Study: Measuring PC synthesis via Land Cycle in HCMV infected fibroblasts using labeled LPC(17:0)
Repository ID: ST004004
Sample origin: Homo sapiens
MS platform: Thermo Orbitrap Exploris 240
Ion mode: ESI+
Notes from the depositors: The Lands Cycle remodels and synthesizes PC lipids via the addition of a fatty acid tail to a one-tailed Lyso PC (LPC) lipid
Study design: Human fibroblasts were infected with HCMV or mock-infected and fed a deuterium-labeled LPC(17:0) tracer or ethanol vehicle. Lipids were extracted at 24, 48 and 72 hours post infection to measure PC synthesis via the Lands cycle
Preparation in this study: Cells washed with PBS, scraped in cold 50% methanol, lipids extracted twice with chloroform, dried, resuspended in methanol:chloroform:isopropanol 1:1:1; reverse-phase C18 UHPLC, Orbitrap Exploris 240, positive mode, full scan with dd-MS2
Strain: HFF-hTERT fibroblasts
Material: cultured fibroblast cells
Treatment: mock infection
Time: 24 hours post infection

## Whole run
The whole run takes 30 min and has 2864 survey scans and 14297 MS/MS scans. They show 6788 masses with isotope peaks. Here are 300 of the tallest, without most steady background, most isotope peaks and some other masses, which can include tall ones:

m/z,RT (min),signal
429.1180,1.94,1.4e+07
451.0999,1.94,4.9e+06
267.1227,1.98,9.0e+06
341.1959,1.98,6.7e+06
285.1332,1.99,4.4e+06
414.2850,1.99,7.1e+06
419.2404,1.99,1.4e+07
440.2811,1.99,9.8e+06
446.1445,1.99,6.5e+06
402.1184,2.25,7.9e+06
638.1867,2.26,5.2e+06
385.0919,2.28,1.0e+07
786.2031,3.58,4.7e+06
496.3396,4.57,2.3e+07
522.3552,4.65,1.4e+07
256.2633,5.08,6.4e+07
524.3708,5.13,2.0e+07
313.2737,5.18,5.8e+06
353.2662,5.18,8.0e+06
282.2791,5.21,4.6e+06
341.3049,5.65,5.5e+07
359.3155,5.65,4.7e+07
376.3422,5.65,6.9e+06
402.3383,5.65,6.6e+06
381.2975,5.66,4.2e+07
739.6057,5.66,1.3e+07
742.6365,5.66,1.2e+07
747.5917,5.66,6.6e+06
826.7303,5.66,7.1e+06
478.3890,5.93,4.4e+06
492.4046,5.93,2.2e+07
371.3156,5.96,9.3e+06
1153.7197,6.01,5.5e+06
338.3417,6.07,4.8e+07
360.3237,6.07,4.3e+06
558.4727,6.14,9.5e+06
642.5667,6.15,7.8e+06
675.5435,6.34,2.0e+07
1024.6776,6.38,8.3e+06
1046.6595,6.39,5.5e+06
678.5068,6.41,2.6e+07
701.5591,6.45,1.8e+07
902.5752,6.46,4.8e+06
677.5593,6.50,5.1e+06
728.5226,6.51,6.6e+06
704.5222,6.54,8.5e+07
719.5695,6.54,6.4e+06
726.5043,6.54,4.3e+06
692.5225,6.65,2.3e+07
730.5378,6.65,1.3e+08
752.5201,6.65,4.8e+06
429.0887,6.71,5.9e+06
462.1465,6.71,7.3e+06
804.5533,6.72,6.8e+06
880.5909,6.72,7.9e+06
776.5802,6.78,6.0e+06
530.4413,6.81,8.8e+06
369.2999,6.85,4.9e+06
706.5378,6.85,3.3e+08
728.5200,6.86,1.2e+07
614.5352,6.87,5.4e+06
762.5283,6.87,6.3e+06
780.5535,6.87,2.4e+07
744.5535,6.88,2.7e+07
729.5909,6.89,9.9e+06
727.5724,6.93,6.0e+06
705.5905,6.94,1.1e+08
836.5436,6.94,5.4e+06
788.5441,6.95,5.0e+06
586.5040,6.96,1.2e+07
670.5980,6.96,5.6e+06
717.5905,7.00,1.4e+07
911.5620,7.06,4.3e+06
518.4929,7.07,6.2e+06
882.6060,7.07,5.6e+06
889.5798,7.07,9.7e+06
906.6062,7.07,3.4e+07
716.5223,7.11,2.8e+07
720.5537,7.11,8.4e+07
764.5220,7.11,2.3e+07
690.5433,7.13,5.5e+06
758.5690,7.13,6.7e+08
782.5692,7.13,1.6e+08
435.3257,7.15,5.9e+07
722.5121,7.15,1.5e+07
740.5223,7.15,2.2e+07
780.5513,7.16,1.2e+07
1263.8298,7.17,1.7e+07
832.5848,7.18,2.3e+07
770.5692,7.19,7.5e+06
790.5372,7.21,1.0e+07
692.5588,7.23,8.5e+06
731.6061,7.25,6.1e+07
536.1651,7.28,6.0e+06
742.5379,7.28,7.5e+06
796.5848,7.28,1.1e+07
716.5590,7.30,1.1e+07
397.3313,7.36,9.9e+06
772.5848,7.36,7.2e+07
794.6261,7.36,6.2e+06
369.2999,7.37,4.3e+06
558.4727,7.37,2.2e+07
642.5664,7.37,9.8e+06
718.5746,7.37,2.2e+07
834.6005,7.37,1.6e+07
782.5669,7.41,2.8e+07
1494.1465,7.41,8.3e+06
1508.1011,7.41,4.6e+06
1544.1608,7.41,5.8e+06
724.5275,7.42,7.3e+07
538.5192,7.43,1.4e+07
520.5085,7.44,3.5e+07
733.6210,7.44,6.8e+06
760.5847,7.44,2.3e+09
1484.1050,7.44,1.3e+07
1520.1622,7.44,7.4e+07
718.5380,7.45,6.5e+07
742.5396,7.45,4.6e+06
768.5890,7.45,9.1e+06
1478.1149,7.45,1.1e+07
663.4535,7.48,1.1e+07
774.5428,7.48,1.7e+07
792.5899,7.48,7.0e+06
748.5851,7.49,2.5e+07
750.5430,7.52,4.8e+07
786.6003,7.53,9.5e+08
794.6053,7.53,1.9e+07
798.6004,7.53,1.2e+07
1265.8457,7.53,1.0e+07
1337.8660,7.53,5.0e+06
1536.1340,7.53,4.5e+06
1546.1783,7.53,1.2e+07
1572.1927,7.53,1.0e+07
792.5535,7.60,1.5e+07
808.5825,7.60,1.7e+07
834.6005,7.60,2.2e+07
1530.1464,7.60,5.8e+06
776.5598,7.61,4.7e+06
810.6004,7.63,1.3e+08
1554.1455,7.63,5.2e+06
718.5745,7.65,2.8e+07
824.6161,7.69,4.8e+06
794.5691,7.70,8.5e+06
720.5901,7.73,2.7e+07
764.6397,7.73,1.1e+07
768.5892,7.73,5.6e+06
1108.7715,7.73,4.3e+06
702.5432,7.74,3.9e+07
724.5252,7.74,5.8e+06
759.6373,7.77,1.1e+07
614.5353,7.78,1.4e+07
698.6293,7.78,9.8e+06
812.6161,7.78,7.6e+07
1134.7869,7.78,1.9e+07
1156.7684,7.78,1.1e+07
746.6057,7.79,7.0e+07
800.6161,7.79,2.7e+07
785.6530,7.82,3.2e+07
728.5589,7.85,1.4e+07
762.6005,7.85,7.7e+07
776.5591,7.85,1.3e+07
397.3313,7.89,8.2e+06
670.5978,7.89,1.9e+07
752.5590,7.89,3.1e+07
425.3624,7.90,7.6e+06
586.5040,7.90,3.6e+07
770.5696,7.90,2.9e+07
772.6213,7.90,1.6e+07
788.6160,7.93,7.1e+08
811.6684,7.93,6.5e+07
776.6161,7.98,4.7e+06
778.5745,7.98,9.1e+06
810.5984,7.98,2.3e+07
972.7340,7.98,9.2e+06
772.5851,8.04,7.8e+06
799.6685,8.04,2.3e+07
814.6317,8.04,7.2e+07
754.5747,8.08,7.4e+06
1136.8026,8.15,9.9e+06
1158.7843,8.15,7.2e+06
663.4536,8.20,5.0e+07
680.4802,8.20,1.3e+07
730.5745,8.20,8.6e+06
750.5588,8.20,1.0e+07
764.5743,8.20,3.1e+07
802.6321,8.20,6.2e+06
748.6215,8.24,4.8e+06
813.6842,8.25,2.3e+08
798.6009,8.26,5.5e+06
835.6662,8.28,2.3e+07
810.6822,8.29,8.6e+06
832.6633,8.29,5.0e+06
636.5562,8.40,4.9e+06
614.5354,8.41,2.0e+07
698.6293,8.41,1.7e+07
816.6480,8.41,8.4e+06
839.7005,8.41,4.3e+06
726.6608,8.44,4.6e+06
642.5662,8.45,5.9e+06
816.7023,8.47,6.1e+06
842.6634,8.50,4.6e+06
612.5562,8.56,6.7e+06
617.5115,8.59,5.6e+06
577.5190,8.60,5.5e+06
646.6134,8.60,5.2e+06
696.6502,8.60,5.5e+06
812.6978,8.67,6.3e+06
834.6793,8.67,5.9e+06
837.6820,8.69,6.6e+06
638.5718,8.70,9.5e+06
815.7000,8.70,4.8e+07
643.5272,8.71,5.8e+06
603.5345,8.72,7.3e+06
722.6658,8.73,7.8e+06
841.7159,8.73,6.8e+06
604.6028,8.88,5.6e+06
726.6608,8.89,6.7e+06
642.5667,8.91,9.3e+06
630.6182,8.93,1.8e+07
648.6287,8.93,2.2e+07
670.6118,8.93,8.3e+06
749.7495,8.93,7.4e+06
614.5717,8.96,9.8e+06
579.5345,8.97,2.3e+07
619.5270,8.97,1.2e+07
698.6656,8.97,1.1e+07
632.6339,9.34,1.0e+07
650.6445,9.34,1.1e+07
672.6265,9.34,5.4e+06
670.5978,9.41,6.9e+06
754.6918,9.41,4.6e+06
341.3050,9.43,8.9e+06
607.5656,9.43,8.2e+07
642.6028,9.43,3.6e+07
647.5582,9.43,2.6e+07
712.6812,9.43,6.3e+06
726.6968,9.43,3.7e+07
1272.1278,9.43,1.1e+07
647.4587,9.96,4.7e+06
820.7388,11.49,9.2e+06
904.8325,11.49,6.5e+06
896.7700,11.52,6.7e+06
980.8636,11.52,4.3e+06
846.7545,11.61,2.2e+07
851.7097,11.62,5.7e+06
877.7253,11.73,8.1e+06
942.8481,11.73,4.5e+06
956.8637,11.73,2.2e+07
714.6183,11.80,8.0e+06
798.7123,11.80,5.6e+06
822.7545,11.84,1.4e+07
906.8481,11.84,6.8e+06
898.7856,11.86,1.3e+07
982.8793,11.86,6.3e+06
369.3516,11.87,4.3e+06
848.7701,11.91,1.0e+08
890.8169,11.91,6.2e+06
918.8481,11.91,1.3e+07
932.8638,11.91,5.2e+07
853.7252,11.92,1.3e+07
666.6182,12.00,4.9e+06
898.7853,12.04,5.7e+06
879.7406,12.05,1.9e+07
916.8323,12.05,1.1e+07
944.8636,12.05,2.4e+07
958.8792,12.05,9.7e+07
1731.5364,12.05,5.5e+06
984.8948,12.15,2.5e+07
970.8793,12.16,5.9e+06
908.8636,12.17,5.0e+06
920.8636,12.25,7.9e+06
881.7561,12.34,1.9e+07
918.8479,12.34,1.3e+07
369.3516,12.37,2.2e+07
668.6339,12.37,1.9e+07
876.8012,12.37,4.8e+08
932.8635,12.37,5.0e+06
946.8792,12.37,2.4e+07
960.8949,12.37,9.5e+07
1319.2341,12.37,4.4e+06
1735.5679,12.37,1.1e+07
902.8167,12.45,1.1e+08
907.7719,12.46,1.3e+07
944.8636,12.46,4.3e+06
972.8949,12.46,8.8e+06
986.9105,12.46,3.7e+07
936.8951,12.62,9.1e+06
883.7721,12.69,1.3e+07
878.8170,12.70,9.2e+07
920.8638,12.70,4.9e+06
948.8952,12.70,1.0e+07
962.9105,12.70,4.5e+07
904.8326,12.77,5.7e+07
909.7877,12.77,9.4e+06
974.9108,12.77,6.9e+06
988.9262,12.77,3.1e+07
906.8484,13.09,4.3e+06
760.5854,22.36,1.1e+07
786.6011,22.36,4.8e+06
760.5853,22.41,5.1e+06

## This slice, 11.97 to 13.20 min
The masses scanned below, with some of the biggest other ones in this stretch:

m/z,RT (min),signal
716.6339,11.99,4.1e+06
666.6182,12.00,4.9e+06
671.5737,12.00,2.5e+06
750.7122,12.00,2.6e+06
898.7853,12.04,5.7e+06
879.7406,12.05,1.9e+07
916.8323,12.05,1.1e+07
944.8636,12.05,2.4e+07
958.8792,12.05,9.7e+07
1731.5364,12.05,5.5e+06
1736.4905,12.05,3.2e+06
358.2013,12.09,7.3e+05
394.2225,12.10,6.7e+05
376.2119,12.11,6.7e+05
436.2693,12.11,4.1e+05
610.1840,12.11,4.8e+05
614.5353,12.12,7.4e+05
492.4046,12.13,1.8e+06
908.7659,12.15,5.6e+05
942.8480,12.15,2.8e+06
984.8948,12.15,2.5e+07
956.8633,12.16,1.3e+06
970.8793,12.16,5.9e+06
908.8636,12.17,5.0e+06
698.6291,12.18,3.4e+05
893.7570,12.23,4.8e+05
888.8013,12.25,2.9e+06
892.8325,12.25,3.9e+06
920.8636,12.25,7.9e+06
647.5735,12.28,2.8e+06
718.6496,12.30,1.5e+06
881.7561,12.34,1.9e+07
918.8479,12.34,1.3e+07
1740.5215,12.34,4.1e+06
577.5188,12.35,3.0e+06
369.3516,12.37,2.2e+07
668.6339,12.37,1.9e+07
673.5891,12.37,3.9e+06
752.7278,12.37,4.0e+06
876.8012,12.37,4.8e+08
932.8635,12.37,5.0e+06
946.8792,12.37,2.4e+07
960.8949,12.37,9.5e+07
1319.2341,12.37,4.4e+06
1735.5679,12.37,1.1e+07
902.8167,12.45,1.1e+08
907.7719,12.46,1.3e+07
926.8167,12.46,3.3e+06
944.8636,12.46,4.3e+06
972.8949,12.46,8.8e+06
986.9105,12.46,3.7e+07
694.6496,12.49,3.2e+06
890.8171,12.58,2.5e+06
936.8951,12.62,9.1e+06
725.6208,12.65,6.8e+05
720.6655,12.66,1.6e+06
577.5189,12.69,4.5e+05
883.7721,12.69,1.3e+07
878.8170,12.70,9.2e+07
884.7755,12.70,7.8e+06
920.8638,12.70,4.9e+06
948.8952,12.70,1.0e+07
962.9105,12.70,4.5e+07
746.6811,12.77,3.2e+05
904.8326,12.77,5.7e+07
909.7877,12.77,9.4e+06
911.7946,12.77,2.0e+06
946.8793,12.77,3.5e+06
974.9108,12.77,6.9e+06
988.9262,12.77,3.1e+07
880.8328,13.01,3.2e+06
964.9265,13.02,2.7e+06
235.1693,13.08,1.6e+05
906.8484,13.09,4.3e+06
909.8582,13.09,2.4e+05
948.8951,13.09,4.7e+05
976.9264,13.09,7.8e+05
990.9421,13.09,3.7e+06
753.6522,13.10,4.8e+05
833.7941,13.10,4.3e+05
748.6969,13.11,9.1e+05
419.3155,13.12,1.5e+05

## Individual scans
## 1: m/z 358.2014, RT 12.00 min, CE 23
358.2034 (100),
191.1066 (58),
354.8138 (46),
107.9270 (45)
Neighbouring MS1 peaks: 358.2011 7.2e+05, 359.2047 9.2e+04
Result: Tentative composition C21H28NO4+.

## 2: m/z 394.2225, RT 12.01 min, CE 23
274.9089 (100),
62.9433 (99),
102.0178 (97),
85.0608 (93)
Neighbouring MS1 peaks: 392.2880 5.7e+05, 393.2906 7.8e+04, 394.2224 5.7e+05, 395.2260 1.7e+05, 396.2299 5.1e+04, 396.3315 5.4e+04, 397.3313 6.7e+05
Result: Tentative composition C21H32NO6+. A better scan would help confirm this.

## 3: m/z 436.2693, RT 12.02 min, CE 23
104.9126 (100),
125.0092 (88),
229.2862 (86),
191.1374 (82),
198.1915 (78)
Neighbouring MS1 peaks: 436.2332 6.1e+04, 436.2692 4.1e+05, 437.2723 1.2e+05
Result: Tentative composition C24H38NO6+. A better scan would help confirm this. Some main peaks are unassigned, so the spectrum may be mixed.

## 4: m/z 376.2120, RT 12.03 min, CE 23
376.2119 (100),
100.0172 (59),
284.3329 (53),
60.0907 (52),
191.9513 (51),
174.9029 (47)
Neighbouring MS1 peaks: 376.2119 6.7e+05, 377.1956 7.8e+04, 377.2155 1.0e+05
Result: Tentative composition C21H30NO5+. A better scan would help confirm this. Some main peaks are unassigned, so the spectrum may be mixed.

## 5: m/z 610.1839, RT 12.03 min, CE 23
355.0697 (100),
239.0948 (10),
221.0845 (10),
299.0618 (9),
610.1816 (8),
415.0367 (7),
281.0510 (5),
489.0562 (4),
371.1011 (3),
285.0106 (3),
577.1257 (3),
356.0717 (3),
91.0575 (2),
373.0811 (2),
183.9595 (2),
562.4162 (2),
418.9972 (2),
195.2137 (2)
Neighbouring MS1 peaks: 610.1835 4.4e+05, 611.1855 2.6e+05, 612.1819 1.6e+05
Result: Likely siloxane background ion.

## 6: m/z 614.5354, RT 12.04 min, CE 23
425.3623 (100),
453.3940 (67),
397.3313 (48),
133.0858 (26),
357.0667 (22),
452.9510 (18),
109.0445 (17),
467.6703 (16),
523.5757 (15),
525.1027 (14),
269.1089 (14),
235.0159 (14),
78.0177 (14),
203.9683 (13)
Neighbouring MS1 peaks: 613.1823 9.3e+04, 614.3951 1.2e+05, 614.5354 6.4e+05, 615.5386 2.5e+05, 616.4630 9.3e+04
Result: Ion C36H72NO6+, likely [M+NH4]+ of C36H68O6; structure open. A better scan would help confirm this.
Peak assignments:
  m/z 397.3313 C24H45O4+
  m/z 425.3623 C26H49O4+ (C10H23NO2 lost)
  m/z 453.3940 C28H53O4+ (C8H19NO2 lost)

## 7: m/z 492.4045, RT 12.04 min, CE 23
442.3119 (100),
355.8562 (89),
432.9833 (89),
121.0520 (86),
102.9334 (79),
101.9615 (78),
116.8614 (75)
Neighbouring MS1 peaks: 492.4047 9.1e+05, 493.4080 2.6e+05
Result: Tentative composition C30H54NO4+. A better scan would help confirm this. Some main peaks are unassigned, so the spectrum may be mixed.

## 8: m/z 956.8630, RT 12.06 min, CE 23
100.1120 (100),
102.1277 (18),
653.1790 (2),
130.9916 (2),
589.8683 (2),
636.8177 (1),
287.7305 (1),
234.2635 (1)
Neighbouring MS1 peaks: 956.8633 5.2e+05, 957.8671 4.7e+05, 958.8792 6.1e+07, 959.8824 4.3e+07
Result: Tentative composition C61H114NO6+.

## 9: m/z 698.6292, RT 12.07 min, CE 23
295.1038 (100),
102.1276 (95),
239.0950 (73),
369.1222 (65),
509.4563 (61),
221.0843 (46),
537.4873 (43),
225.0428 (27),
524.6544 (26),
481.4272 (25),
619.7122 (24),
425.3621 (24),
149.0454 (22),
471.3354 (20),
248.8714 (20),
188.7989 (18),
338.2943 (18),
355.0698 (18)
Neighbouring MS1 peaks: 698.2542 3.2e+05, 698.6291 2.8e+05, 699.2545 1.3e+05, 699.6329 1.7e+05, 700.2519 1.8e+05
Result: Composition C42H84NO6+; not identified further. The spectrum may be mixed.

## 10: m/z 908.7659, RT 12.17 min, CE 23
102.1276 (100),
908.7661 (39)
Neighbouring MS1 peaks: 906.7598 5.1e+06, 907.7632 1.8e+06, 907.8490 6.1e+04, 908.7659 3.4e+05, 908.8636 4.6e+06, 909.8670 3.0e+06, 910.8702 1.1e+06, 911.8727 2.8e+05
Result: Tentative composition C56H103NNaO6+. This ion alone may not settle the call. The spectrum may be mixed.
Peak assignments:
  m/z 102.1276 C6H16N+
  m/z 908.7661 precursor

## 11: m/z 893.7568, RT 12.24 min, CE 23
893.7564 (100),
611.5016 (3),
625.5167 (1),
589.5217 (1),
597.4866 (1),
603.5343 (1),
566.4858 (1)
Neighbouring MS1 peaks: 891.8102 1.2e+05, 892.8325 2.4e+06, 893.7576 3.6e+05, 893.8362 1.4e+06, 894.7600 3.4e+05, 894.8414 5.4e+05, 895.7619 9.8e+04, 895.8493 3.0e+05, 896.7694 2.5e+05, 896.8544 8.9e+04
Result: Ion C56H102NaO6+, likely [M+Na]+ of C56H102O6; structure open. Class: Glycerolipids.
Peak assignments:
  m/z 603.5343 C39H71O4+
  m/z 625.5167 C39H70NaO4+
  m/z 893.7564 precursor

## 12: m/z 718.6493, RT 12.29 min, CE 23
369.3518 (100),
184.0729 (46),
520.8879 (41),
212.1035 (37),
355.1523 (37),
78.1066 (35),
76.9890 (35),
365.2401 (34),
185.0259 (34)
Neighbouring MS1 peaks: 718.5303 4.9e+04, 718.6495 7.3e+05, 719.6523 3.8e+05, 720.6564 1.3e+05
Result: The ion is best explained as C49H84NO2+.
Peak assignments:
  m/z 369.3518 C27H45+

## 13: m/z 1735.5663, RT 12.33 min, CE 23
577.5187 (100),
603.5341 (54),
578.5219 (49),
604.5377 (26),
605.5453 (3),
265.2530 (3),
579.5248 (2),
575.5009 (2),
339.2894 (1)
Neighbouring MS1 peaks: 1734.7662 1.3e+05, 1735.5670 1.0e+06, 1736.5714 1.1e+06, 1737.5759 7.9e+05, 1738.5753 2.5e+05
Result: Composition C110H208NO12+; not identified further. This ion alone may not settle the call. Some main peaks are unassigned, so the spectrum may be mixed.

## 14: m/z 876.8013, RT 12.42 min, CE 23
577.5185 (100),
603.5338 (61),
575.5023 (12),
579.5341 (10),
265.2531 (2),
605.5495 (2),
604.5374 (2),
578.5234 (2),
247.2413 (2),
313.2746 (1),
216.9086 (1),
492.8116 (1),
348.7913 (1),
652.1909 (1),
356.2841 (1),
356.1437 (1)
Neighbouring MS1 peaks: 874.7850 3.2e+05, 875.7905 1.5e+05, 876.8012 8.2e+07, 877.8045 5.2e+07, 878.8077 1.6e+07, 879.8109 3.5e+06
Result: Level 3: TG 52:2 | C55H102O6 | [M+NH4]+.
Peak assignments:
  m/z 575.5023 C37H67O4+
  m/z 577.5185 C37H69O4+
  m/z 579.5341 C37H71O4+
  m/z 603.5338 C39H71O4+

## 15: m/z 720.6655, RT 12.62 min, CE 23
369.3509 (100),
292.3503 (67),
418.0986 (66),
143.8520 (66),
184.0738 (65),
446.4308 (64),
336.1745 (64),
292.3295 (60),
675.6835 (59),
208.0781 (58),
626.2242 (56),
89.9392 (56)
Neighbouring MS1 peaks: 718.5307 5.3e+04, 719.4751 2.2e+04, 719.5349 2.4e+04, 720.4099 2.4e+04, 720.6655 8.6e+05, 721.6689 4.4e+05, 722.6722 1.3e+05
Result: Formula only (level 4): ion C49H86NO2+; adduct uncertain.
Peak assignments:
  m/z 369.3509 C27H45+

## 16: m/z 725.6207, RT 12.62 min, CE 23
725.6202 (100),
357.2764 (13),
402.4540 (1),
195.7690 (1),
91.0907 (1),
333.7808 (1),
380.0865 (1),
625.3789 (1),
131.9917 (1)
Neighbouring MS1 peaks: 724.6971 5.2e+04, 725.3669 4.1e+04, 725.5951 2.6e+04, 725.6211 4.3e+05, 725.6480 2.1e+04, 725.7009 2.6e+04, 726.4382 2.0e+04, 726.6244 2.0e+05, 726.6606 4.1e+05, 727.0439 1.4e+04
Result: Tentatively the lipid CE 22:3 (C49H82O2, [M+Na]+). A better scan would help confirm this.
Peak assignments:
  m/z 357.2764 C22H38NaO2+
  m/z 725.6202 precursor

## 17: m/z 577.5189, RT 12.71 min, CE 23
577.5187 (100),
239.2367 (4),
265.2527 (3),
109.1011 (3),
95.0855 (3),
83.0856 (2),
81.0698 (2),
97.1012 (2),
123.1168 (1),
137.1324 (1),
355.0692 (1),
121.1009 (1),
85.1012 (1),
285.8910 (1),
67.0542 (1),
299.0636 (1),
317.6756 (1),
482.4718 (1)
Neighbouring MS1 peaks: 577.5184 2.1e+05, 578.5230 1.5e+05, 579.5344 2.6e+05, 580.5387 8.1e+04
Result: Ion C37H69O4+, likely [M+H-H2O]+ of C37H70O5; structure open. Class: Glycerolipids.
Peak assignments:
  m/z 67.0542 C5H7+
  m/z 81.0698 C6H9+
  m/z 83.0856 C6H11+
  m/z 85.1012 C6H13+
  m/z 95.0855 C7H11+
  m/z 97.1012 C7H13+
  m/z 109.1011 C8H13+
  m/z 121.1009 C9H13+
  m/z 123.1168 C9H15+
  m/z 137.1324 C10H17+
  m/z 239.2367 C16H31O+
  m/z 265.2527 C18H33O+
  m/z 577.5187 precursor

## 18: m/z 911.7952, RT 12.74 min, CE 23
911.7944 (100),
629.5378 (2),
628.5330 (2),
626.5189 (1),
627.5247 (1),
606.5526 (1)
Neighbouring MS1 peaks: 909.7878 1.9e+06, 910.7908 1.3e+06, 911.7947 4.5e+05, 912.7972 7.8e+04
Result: Tentative composition C57H106NaO6+. What was isolated is the M+2 isotope of that ion.

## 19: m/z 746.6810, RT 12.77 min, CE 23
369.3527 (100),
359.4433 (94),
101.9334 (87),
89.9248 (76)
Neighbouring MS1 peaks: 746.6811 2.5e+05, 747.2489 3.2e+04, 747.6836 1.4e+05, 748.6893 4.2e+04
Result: Tentative composition C51H88NO2+. Some main peaks are unassigned, so the spectrum may be mixed.

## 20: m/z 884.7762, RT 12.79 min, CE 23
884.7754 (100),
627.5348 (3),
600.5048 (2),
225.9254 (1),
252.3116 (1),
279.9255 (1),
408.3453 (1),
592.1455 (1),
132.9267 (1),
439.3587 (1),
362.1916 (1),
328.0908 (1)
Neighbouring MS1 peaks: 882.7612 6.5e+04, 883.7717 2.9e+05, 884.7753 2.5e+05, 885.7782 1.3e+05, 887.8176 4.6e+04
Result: Composition C55H104NaO6+; not identified further. What was isolated is the M+1 isotope of that ion.

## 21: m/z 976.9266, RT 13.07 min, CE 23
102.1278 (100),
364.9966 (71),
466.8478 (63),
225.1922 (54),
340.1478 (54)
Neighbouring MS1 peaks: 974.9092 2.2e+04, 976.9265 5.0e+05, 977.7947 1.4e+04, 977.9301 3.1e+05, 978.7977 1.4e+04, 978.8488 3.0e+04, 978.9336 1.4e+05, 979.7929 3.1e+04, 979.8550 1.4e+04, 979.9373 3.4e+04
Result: Tentative composition C62H122NO6+.

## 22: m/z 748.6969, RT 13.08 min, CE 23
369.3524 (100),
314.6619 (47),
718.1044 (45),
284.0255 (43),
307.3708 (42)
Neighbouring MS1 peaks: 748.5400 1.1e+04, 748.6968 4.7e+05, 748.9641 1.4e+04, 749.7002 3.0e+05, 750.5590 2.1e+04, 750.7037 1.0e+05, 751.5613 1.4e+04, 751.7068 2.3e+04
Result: Level 3: CE 24:3 | C51H86O2 | [M+NH4]+.
Peak assignments:
  m/z 369.3524 C27H45+

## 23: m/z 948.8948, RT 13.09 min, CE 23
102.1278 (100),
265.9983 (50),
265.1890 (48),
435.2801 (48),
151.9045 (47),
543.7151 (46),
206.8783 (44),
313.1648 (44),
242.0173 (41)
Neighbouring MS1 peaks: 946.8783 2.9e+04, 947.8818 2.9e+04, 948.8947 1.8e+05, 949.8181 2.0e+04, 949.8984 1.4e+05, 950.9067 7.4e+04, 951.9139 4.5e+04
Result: Tentative composition C60H118NO6+.

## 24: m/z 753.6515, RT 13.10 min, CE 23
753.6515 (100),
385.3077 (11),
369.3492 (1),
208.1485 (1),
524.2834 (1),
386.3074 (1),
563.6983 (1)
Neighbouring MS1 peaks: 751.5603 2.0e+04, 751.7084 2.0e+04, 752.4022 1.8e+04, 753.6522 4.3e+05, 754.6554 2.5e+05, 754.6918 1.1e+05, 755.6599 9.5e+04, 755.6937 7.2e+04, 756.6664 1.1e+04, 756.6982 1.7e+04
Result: Comes out with scan 22, and together they fit one molecule, C51H86O2, as [M+NH4]+ there and [M+Na]+ here. Tentatively the lipid CE 24:3 (C51H86O2, [M+Na]+). A better scan would help confirm this.
Peak assignments:
  m/z 385.3077 C24H42NaO2+
  m/z 753.6515 precursor

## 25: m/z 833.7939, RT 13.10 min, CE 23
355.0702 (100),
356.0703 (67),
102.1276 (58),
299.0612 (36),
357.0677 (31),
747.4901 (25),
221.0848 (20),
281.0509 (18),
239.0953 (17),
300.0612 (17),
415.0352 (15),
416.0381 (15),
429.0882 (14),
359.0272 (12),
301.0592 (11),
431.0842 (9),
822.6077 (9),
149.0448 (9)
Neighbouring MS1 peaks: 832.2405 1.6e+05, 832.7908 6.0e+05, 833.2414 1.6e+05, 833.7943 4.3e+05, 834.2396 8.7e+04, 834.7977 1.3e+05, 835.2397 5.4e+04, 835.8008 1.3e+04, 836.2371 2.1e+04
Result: No confident formula. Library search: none.

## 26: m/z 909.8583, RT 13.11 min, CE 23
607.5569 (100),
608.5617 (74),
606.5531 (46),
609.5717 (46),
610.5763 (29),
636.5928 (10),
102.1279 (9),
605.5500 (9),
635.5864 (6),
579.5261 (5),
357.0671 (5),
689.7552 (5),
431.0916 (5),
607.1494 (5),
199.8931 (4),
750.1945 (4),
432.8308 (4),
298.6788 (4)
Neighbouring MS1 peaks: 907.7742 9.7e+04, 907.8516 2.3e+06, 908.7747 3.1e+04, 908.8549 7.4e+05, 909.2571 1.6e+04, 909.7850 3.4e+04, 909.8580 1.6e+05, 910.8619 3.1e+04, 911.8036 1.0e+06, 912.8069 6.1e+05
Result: Composition C56H113N2O6+; not identified further. This ion alone may not settle the call.

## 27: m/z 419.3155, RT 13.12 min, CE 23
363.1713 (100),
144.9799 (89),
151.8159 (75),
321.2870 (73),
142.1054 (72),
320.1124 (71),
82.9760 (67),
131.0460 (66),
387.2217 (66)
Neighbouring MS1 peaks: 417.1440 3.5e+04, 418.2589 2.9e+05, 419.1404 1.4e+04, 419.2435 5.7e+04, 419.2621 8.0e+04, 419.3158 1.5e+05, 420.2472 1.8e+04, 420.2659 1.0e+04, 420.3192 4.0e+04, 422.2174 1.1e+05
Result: Tentative composition C26H43O4+. A better scan would help confirm this. Some main peaks are unassigned, so the spectrum may be mixed. The spectrum may be mixed.

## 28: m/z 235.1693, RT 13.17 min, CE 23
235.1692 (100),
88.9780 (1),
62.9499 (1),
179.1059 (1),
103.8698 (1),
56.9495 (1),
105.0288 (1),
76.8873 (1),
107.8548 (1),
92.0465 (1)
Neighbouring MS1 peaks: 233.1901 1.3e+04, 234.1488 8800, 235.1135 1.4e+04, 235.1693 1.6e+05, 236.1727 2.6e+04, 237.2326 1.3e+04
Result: Composition C15H23O2+; not identified further. A better scan would help confirm this.

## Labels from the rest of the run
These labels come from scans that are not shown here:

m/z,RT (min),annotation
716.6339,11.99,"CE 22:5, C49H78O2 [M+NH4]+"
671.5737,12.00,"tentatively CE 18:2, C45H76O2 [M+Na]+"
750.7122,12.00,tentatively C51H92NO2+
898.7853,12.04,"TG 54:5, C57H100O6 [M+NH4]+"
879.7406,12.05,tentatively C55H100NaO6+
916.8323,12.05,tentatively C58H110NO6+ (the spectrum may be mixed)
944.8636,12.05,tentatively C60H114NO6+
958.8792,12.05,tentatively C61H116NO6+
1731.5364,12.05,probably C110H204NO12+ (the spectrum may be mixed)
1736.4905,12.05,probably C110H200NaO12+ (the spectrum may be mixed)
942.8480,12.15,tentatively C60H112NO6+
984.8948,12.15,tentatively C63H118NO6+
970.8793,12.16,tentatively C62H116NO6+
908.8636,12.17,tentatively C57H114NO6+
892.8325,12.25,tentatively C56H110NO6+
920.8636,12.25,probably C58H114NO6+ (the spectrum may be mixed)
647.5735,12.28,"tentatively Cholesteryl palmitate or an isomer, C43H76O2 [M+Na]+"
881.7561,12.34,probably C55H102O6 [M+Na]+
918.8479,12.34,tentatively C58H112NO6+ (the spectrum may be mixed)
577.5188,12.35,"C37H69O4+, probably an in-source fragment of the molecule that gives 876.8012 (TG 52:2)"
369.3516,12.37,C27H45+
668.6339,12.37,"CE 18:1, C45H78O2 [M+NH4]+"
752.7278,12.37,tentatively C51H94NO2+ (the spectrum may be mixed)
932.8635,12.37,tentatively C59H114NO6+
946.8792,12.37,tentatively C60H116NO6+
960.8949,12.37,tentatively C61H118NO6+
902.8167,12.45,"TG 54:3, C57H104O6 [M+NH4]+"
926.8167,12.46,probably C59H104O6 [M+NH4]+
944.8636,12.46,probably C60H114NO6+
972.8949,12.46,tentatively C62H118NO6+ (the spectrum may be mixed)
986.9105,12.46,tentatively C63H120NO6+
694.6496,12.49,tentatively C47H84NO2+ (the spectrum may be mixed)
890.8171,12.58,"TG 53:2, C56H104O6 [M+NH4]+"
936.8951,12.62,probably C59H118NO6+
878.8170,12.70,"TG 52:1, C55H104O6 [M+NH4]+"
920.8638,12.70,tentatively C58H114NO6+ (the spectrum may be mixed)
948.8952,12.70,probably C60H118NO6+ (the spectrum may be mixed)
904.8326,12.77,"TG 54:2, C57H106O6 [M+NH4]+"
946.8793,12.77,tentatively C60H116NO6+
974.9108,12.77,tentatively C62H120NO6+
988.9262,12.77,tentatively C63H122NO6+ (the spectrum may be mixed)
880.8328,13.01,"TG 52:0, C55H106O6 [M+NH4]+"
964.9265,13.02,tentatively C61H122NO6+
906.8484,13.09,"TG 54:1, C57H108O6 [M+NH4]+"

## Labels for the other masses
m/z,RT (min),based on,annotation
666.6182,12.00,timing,probably [M+NH4]+ of the molecule that gives 671.5737 (tentatively CE 18:2)
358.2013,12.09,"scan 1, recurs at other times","tentatively C21H28NO4+ (perhaps background, or a peak's tail)"
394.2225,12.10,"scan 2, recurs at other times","tentatively C21H32NO6+ (perhaps background, or a peak's tail)"
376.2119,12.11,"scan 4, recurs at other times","tentatively C21H30NO5+ (the spectrum may be mixed) (perhaps background, or a peak's tail)"
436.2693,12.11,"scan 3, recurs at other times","tentatively C24H38NO6+ (the spectrum may be mixed) (perhaps background, or a peak's tail)"
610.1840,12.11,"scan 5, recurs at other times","probably a siloxane background ion (perhaps background, or a peak's tail)"
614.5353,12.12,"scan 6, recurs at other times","probably C36H68O6 [M+NH4]+ (perhaps background, or a peak's tail)"
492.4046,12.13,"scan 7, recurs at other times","tentatively C30H54NO4+ (the spectrum may be mixed) (perhaps background, or a peak's tail)"
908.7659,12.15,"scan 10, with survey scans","probably an isotope peak of 905.7563, and not the ion that its scan alone suggests"
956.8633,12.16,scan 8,tentatively C61H114NO6+
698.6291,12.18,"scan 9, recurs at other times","probably C42H84NO6+ (the spectrum may be mixed) (perhaps background, or a peak's tail)"
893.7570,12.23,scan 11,probably C56H102O6 [M+Na]+
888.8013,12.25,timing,probably [M+NH4]+ of the molecule that gives 893.7570 (C56H102O6)
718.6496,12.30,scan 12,C49H84NO2+
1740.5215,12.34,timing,probably [2M+Na]+ of the molecule that gives 881.7561 (C55H102O6)
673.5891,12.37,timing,probably [M+Na]+ of the molecule that gives 668.6339 (CE 18:1)
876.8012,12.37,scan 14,"TG 52:2, C55H102O6 [M+NH4]+"
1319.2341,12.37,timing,probably [2M+NH4]+ of the molecule that gives 668.6339 (CE 18:1)
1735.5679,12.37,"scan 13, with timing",probably [2M+NH4]+ of the molecule that gives 876.8012 (TG 52:2)
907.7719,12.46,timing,probably [M+Na]+ of the molecule that gives 902.8167 (TG 54:3)
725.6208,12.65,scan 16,"tentatively CE 22:3, C49H82O2 [M+Na]+"
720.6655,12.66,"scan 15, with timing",probably [M+NH4]+ of the molecule that gives 725.6208 (tentatively CE 22:3)
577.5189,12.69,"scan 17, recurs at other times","probably C37H70O5 [M+H-H2O]+ (perhaps background, or a peak's tail)"
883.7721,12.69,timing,probably [M+Na]+ of the molecule that gives 878.8170 (TG 52:1)
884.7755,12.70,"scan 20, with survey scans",probably an isotope peak of 883.7721
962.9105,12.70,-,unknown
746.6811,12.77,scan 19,tentatively C51H88NO2+ (the spectrum may be mixed)
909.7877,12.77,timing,probably [M+Na]+ of the molecule that gives 904.8326 (TG 54:2)
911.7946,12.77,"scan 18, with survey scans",probably an isotope peak of 909.7877
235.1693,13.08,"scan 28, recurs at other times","probably C15H23O2+ (perhaps background, or a peak's tail)"
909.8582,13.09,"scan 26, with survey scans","probably an isotope peak of 906.8484, and not the ion that its scan alone suggests"
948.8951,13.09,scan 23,tentatively C60H118NO6+
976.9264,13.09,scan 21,tentatively C62H122NO6+
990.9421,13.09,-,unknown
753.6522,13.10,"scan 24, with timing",probably [M+Na]+ of the molecule that gives 748.6969 (CE 24:3)
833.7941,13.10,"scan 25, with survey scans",probably an isotope peak of 832.7908
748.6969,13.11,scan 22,"CE 24:3, C51H86O2 [M+NH4]+"
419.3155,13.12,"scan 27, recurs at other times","tentatively C26H43O4+ (the spectrum may be mixed) (perhaps background, or a peak's tail)"

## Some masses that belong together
- At 12.00 min, 2 masses probably come from one molecule, tentatively CE 18:2 (C45H76O2): 671.5737 [M+Na]+ and 666.6182 [M+NH4]+.
- At 12.23 min, 2 masses probably come from one molecule, C56H102O6: 893.7570 [M+Na]+ and 888.8013 [M+NH4]+.
- At 12.34 min, 2 masses probably come from one molecule, C55H102O6: 881.7561 [M+Na]+ and 1740.5215 [2M+Na]+.
- At 12.37 min, 3 masses probably come from one molecule, TG 52:2 (C55H102O6): 876.8012 [M+NH4]+, 1735.5679 [2M+NH4]+ and 577.5188 fragment.
- At 12.37 min, 3 masses probably come from one molecule, CE 18:1 (C45H78O2): 668.6339 [M+NH4]+, 673.5891 [M+Na]+ and 1319.2341 [2M+NH4]+.
- At 12.45 min, 2 masses probably come from one molecule, TG 54:3 (C57H104O6): 902.8167 [M+NH4]+ and 907.7719 [M+Na]+.
- At 12.65 min, 2 masses probably come from one molecule, tentatively CE 22:3 (C49H82O2): 725.6208 [M+Na]+ and 720.6655 [M+NH4]+.
- At 12.70 min, 2 masses probably come from one molecule, TG 52:1 (C55H104O6): 878.8170 [M+NH4]+ and 883.7721 [M+Na]+.
- At 12.77 min, 2 masses probably come from one molecule, TG 54:2 (C57H106O6): 904.8326 [M+NH4]+ and 909.7877 [M+Na]+.
- At 13.11 min, 2 masses probably come from one molecule, CE 24:3 (C51H86O2): 748.6969 [M+NH4]+ and 753.6522 [M+Na]+.